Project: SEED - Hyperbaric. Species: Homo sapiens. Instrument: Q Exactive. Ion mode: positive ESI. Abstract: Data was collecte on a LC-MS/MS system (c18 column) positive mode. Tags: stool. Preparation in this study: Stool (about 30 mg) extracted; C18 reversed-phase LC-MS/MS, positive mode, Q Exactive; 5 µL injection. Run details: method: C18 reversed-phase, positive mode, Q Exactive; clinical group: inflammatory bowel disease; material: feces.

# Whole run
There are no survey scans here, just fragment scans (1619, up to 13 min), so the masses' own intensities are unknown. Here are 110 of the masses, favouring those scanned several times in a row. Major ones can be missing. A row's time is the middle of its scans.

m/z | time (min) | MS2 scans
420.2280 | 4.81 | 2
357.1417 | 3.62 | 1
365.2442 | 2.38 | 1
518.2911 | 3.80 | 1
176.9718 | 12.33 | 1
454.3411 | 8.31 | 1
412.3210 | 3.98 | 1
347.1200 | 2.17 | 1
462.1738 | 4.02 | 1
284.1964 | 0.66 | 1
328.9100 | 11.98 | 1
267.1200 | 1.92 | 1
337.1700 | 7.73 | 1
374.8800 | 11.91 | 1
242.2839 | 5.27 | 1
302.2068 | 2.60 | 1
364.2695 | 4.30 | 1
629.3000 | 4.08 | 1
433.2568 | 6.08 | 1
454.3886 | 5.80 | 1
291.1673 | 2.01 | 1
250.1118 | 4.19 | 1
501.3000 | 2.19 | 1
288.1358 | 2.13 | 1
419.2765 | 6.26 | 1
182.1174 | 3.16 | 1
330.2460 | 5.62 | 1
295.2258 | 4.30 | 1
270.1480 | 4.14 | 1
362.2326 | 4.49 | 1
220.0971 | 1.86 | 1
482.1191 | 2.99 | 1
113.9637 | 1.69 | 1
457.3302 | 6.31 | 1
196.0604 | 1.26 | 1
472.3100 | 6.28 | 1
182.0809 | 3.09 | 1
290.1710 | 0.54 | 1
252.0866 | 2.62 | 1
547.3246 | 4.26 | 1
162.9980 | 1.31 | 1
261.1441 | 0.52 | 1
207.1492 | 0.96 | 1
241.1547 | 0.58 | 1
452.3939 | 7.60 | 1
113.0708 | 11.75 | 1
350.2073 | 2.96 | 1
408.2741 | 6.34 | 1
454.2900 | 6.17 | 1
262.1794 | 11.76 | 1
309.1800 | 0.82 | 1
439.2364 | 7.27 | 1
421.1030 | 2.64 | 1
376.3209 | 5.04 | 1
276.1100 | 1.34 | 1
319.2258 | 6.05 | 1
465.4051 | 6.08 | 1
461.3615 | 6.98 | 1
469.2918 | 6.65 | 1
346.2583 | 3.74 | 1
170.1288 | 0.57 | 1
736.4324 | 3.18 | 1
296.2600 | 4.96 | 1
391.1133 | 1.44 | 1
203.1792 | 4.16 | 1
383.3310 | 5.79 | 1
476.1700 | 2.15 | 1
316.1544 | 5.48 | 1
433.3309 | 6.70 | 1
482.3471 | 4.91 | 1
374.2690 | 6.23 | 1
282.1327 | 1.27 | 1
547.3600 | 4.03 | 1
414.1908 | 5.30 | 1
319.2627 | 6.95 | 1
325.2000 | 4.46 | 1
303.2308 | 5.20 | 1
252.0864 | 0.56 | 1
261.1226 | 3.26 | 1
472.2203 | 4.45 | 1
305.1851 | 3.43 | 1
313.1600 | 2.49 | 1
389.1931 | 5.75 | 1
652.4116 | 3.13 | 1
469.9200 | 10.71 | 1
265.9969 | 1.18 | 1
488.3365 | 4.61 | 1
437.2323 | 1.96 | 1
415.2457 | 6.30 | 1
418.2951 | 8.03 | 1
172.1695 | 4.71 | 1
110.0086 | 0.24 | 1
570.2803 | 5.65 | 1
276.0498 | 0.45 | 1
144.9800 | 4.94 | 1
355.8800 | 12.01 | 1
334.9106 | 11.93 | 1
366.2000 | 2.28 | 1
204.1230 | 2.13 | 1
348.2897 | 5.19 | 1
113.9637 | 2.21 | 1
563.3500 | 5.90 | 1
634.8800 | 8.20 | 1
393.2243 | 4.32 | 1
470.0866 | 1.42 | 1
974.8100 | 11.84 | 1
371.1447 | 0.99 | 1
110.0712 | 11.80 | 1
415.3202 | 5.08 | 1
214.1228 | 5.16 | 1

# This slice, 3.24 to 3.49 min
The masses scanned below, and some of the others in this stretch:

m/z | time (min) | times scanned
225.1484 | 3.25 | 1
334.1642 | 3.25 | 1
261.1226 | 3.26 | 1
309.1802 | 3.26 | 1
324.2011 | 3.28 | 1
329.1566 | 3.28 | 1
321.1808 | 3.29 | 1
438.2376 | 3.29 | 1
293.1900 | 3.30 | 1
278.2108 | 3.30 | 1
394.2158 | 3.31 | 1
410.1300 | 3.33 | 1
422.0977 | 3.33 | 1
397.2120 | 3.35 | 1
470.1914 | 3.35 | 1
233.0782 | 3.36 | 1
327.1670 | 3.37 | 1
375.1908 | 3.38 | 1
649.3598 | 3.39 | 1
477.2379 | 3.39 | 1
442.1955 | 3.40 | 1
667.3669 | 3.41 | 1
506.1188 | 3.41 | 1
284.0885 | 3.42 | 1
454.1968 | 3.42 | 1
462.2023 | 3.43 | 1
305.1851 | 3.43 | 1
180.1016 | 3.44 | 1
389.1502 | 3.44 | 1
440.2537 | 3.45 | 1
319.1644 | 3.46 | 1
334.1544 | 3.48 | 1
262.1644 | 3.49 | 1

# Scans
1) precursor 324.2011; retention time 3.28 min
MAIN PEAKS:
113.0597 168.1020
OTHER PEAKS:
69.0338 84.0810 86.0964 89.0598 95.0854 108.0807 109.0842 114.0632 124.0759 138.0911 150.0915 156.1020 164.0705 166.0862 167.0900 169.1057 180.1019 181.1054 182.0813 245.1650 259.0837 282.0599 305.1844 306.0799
Ion formula C14H30NO7+; adduct and structure open. Confidence 0.98.
Peaks:
- 168.1020 = C9H14NO2+
- 166.0862 = C9H12NO2+
- 164.0705 = C9H10NO2+
- 113.0597 = C6H9O2+

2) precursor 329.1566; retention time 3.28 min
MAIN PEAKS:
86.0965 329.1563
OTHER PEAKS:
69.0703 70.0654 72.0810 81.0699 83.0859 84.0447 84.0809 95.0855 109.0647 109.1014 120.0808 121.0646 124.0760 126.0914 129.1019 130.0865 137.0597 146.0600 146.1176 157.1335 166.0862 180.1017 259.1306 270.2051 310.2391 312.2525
By mass alone: 157.1335 C8H17N2O+, 146.1176 C7H16NO2+, 130.0865 C6H12NO2+, 126.0914 C7H12NO+, 124.0760 C7H10NO+, 120.0808 C8H10N+, 109.1014 C8H13+, 109.0647 C7H9O+, 95.0855 C7H11+, 86.0965 C5H12N+, 84.0809 C5H10N+, 84.0447 C4H6NO+, 83.0859 C6H11+, 81.0699 C6H9+, 72.0810 C4H10N+, 70.0654 C4H8N+, 69.0703 C5H9+. Possible markers: 120.0808 (phenylalanine immonium), 86.0965 (leucine or isoleucine immonium), 84.0809 (lysine or pipecolate immonium). Candidate ion formulas, none certain: C12H21N6O5+ 0.24.

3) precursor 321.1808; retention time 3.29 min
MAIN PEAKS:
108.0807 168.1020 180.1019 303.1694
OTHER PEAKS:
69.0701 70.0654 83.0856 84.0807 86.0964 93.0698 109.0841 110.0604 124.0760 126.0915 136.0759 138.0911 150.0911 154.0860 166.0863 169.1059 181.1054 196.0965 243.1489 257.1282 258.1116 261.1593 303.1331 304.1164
Ion formula probably C17H25N2O4+. Confidence 0.78.
Peaks:
- 303.1694 = C17H23N2O3+
- 258.1116 = C15H16NO3+
- 257.1282 = C15H17N2O2+
- 243.1489 = C15H19N2O+
- 196.0965 = C10H14NO3+
- 180.1019 = C10H14NO2+
- 168.1020 = C9H14NO2+
- 166.0863 = C9H12NO2+
- 154.0860 = C8H12NO2+
- 150.0911 = C9H12NO+
- 136.0759 = C8H10NO+
- 124.0760 = C7H10NO+
- 108.0807 = C7H10N+
- 84.0807 = C5H10N+

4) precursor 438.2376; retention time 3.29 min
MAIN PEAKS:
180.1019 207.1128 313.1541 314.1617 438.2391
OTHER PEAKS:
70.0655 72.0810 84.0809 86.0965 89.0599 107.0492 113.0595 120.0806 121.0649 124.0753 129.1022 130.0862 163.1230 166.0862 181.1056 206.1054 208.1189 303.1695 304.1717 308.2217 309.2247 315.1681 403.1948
Ion formula probably C25H32N3O4+. This scan alone may not settle the call. Confidence 0.68.
Structure candidates for C25H31N3O4 [M+H]+, most likely first:
- 0.33 Dicoumaroyl Spermidine, O=C(C=Cc1ccc(O)cc1)NCCCCNCCCNC(=O)C=Cc1ccc(O)cc1
- 0.06 O=C1CC(c2ccc(O)cc2)NCCCN(C(=O)C=Cc2ccc(O)cc2)CCCCN1
- 0.61 not listed
Peaks:
- 438.2391 = C25H32N3O4+ precursor
- 314.1617 = C18H22N2O3+•
- 313.1541 = C18H21N2O3+
- 303.1695 = C17H23N2O3+
- 207.1128 = C11H15N2O2+
- 180.1019 = C10H14NO2+
- 166.0862 = C9H12NO2+
- 163.1230 = C10H15N2+
- 130.0862 = C6H12NO2+
- 124.0753 = C7H10NO+
- 120.0806 = C8H10N+
- 113.0595 = C6H9O2+
- 107.0492 = C7H7O+
- 86.0965 = C5H12N+
- 84.0809 = C5H10N+
- 70.0655 = C4H8N+

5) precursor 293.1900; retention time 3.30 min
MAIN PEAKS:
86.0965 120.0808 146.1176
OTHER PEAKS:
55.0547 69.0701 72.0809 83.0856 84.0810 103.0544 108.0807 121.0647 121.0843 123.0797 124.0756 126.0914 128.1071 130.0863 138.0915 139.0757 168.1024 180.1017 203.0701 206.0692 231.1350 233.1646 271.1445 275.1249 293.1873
By mass alone: 146.1176 C7H16NO2+, 121.0647 C8H9O+, 86.0965 C5H12N+, 84.0810 C5H10N+. Possible markers: 86.0965 (leucine or isoleucine immonium), 84.0810 (lysine or pipecolate immonium).

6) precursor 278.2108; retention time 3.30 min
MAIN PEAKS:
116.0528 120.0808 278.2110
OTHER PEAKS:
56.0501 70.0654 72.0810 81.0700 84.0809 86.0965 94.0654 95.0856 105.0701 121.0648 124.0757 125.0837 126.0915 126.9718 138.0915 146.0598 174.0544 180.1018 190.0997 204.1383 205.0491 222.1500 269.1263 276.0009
Ion formula probably C17H28NO2+. Confidence 0.53.
Peaks:
- 278.2110 = C17H28NO2+ precursor
- 204.1383 = C13H18NO+
- 180.1018 = C10H14NO2+
- 146.0598 = C9H8NO+
- 124.0757 = C7H10NO+
- 121.0648 = C8H9O+
- 120.0808 = C8H10N+
- 86.0965 = C5H12N+
- 84.0809 = C5H10N+
- 70.0654 = C4H8N+

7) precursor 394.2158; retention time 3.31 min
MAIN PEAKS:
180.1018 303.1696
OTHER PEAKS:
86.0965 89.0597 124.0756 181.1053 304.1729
Candidate ion formulas, none certain: C20H32N3O3S+ 0.67. Top candidate: [M+H]+ of C20H31N3O3S. Under C20H32N3O3S+: assigned product ions: 303.1696 C17H23N2O3+, 180.1018 C10H14NO2+, 124.0756 C7H10NO+.

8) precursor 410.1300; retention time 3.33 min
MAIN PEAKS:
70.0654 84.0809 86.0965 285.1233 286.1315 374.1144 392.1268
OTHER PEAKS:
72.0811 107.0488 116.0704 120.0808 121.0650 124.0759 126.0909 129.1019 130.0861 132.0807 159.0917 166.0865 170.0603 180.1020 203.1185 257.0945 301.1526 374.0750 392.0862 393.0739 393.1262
By mass alone: 159.0917 C10H11N2+, 132.0807 C9H10N+, 130.0861 C6H12NO2+, 124.0759 C7H10NO+, 120.0808 C8H10N+, 86.0965 C5H12N+, 84.0809 C5H10N+, 72.0811 C4H10N+, 70.0654 C4H8N+. Possible markers: 120.0808 (phenylalanine immonium), 86.0965 (leucine or isoleucine immonium), 84.0809 (lysine or pipecolate immonium).

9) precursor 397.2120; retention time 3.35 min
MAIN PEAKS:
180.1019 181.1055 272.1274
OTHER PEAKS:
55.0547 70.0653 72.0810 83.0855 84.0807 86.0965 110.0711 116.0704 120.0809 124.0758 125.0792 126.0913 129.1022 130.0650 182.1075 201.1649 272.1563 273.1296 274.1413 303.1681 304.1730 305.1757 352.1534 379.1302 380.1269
Ion formula probably C23H29N2O4+. Confidence 0.53.
Peaks:
- 352.1534 = C21H22NO4+
- 305.1757 = C18H25O4+
- 272.1274 = C16H18NO3+
- 180.1019 = C10H14NO2+
- 126.0913 = C7H12NO+
- 124.0758 = C7H10NO+
- 120.0809 = C8H10N+
- 86.0965 = C5H12N+
- 84.0807 = C5H10N+
- 72.0810 = C4H10N+
- 70.0653 = C4H8N+

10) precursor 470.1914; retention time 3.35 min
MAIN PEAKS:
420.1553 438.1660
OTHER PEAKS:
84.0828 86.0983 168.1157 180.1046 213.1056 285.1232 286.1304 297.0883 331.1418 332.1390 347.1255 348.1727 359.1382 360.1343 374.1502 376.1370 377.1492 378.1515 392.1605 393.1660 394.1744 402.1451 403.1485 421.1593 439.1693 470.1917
Ion C24H28N3O7+, likely [M+H]+ of C24H27N3O7; structure open. Confidence 0.97.
Peaks:
- 470.1917 = C24H28N3O7+ precursor
- 438.1660 = C23H24N3O6+
- 420.1553 = C23H22N3O5+
- 402.1451 = C23H20N3O4+
- 377.1492 = C22H21N2O4+
- 360.1343 = C21H18N3O3+

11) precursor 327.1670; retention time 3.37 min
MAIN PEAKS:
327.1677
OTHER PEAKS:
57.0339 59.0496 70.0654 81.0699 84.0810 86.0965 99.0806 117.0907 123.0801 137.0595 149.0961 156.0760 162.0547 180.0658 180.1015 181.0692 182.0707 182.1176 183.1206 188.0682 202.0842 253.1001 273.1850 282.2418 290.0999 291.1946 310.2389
Ion formula C17H24N2NaO3+; adduct and structure open. Another ion of the same compound would help confirm this. Confidence 0.90.
Peaks:
- 327.1677 = C17H24N2NaO3+ precursor
- 202.0842 = C10H13NNaO2+
- 188.0682 = C9H11NNaO2+
- 182.1176 = C10H16NO2+
- 180.1015 = C10H14NO2+
- 180.0658 = C9H10NO3+
- 162.0547 = C9H8NO2+
- 149.0961 = C10H13O+
- 137.0595 = C8H9O2+
- 123.0801 = C8H11O+
- 117.0907 = C6H13O2+
- 99.0806 = C6H11O+
- 86.0965 = C5H12N+
- 84.0810 = C5H10N+
- 81.0699 = C6H9+
- 70.0654 = C4H8N+
- 59.0496 = C3H7O+
- 57.0339 = C3H5O+

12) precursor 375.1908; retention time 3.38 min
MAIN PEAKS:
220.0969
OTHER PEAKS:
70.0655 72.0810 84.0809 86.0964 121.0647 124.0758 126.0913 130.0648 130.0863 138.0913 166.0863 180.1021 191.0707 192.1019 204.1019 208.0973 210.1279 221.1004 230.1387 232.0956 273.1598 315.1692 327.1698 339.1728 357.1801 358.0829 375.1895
Ion formula probably C20H27N2O5+. Confidence 0.86.
Peaks:
- 375.1895 = C20H27N2O5+ precursor
- 357.1801 = C20H25N2O4+
- 315.1692 = C18H23N2O3+
- 273.1598 = C16H21N2O2+
- 220.0969 = C12H14NO3+
- 204.1019 = C12H14NO2+
- 191.0707 = C11H11O3+
- 180.1021 = C10H14NO2+
- 121.0647 = C8H9O+
- 86.0964 = C5H12N+
- 84.0809 = C5H10N+
- 70.0655 = C4H8N+

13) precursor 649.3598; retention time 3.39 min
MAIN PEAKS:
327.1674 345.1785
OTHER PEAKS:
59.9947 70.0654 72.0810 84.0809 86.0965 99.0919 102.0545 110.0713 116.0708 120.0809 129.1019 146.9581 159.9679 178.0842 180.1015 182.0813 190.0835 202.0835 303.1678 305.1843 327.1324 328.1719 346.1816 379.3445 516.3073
By mass alone: 86.0965 C5H12N+, 84.0809 C5H10N+, 70.0654 C4H8N+. Possible markers: 86.0965 (leucine or isoleucine immonium).

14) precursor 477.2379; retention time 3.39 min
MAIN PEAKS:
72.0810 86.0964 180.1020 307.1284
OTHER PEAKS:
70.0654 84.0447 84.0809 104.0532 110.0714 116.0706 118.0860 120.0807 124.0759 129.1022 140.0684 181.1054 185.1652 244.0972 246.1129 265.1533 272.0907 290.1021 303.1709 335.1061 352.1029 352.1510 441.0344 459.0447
By mass alone: 129.1022 C6H13N2O+, 124.0759 C7H10NO+, 120.0807 C8H10N+, 86.0964 C5H12N+, 84.0809 C5H10N+, 84.0447 C4H6NO+, 72.0810 C4H10N+, 70.0654 C4H8N+. Possible markers: 120.0807 (phenylalanine immonium), 86.0964 (leucine or isoleucine immonium), 84.0809 (lysine or pipecolate immonium). Candidate ion formulas, none certain: C28H33N2O5+ 0.40.

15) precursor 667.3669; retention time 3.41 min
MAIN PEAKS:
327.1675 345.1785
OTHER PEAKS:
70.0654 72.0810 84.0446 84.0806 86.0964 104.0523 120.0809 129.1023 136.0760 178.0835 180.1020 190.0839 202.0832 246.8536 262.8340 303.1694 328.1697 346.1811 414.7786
By mass alone: 129.1023 C6H13N2O+, 86.0964 C5H12N+, 70.0654 C4H8N+.

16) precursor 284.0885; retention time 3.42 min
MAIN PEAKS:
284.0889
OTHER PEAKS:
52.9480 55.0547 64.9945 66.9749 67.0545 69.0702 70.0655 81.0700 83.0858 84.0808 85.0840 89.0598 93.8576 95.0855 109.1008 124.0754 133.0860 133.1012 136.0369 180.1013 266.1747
By mass alone: 133.1012 C10H13+, 133.0860 C6H13O3+, 109.1008 C8H13+, 95.0855 C7H11+, 89.0598 C4H9O2+, 84.0808 C5H10N+, 83.0858 C6H11+, 81.0700 C6H9+, 70.0655 C4H8N+, 69.0702 C5H9+, 67.0545 C5H7+, 55.0547 C4H7+. Possible markers: 133.0860 (polyethylene glycol unit), 89.0598 (polyethylene glycol unit), 84.0808 (lysine or pipecolate immonium). Candidate ion formulas, none certain: C9H19NO7P+ 0.11.

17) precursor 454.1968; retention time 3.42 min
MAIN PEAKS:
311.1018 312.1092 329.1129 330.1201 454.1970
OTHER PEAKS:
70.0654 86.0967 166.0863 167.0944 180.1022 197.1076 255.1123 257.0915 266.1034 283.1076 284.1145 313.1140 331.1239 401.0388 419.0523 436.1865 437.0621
Ion C24H28N3O6+; neutral C24H27N3O6, RDBE 13; structure open.
Peaks:
- 454.1970 = C24H28N3O6+ precursor
- 436.1865 = C24H26N3O5+
- 330.1201 = C17H18N2O5+•
- 329.1129 = C17H17N2O5+
- 312.1092 = C17H16N2O4+•
- 311.1018 = C17H15N2O4+
- 166.0863 = C9H12NO2+

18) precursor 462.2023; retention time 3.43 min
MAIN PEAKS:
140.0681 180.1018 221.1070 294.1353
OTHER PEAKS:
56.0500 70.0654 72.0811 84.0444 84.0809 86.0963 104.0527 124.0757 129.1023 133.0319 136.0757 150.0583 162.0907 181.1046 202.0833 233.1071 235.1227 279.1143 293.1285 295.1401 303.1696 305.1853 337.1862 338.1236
By mass alone: 129.1023 C6H13N2O+, 86.0963 C5H12N+, 84.0809 C5H10N+, 72.0811 C4H10N+, 70.0654 C4H8N+. Possible markers: 86.0963 (leucine or isoleucine immonium), 84.0809 (lysine or pipecolate immonium).

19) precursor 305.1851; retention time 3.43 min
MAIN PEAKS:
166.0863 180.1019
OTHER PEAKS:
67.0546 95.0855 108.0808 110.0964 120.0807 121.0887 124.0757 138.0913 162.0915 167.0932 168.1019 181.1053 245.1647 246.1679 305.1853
Ion formula C17H25N2O3+; adduct and structure open. Confidence 0.98.
Peaks:
- 305.1853 = C17H25N2O3+ precursor
- 245.1647 = C15H21N2O+
- 180.1019 = C10H14NO2+
- 168.1019 = C9H14NO2+
- 166.0863 = C9H12NO2+
- 138.0913 = C8H12NO+
- 124.0757 = C7H10NO+
- 108.0808 = C7H10N+
- 95.0855 = C7H11+

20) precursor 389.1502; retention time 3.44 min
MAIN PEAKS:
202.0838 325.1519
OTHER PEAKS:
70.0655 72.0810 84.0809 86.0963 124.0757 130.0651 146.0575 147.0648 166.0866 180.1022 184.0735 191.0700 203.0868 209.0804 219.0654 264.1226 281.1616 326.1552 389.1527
Candidate ion formulas, none certain: C18H26N2NaO4S+ 0.09.

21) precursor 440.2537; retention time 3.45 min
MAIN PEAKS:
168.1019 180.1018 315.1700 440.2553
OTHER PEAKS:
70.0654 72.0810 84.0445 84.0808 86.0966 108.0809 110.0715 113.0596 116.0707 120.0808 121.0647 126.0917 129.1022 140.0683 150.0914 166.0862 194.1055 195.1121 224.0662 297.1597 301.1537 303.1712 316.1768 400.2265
Ion formula probably C25H34N3O4+. Confidence 0.53.
Peaks:
- 440.2553 = C25H34N3O4+ precursor
- 316.1768 = C18H24N2O3+•
- 315.1700 = C18H23N2O3+
- 303.1712 = C17H23N2O3+
- 301.1537 = C17H21N2O3+
- 297.1597 = C18H21N2O2+
- 224.0662 = C9H10N3O4+
- 195.1121 = C10H15N2O2+
- 194.1055 = C10H14N2O2+•
- 180.1018 = C10H14NO2+
- 168.1019 = C9H14NO2+
- 166.0862 = C9H12NO2+
- 150.0914 = C9H12NO+
- 129.1022 = C6H13N2O+
- 126.0917 = C7H12NO+
- 121.0647 = C8H9O+
- 120.0808 = C8H10N+
- 116.0707 = C5H10NO2+
- 113.0596 = C6H9O2+
- 110.0715 = C5H8N3+
- 108.0809 = C7H10N+
- 86.0966 = C5H12N+
- 84.0808 = C5H10N+
- 84.0445 = C4H6NO+
- 72.0810 = C4H10N+
- 70.0654 = C4H8N+

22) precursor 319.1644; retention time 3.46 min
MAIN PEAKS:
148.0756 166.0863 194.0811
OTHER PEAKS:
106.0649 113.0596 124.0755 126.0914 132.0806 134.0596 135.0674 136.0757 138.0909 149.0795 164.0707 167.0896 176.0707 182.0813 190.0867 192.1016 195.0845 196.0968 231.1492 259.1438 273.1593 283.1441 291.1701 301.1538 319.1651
Ion C17H23N2O4+, likely [M+H]+ of C17H22N2O4; structure open. Confidence 0.95.
Peaks:
- 319.1651 = C17H23N2O4+ precursor
- 301.1538 = C17H21N2O3+
- 273.1593 = C16H21N2O2+
- 231.1492 = C14H19N2O+
- 194.0811 = C10H12NO3+
- 182.0813 = C9H12NO3+
- 166.0863 = C9H12NO2+
- 164.0707 = C9H10NO2+
- 148.0756 = C9H10NO+
- 124.0755 = C7H10NO+

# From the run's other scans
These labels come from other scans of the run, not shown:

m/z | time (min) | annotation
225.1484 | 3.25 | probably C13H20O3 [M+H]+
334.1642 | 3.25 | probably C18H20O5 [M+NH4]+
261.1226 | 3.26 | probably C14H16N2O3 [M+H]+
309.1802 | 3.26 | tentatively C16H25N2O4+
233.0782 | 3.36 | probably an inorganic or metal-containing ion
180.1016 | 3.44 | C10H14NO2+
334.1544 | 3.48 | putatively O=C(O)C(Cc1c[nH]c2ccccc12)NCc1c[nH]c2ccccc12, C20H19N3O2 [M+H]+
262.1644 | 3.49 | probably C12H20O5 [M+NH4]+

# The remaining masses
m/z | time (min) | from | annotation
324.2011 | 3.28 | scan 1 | C14H30NO7+
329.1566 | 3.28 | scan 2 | unlabelled
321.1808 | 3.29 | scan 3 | tentatively C17H25N2O4+
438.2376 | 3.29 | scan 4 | tentatively C25H32N3O4+
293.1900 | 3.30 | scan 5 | unlabelled
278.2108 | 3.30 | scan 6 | tentatively C17H28NO2+
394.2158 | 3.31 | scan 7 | unlabelled
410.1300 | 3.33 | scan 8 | unlabelled
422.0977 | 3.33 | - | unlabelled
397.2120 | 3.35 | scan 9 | tentatively C23H29N2O4+
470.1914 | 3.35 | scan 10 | probably C24H27N3O7 [M+H]+
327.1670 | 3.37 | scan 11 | probably C17H24N2NaO3+
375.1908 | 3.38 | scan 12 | tentatively C20H27N2O5+
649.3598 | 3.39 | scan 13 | unlabelled
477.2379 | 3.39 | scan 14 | unlabelled
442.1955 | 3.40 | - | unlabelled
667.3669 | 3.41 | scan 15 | unlabelled
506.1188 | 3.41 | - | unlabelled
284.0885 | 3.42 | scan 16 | unlabelled
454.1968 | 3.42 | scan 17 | C24H28N3O6+
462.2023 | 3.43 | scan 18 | unlabelled
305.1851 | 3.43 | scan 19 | C17H25N2O3+
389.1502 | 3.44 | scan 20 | unlabelled
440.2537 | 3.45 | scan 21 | tentatively C25H34N3O4+
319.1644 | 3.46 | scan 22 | probably C17H22N2O4 [M+H]+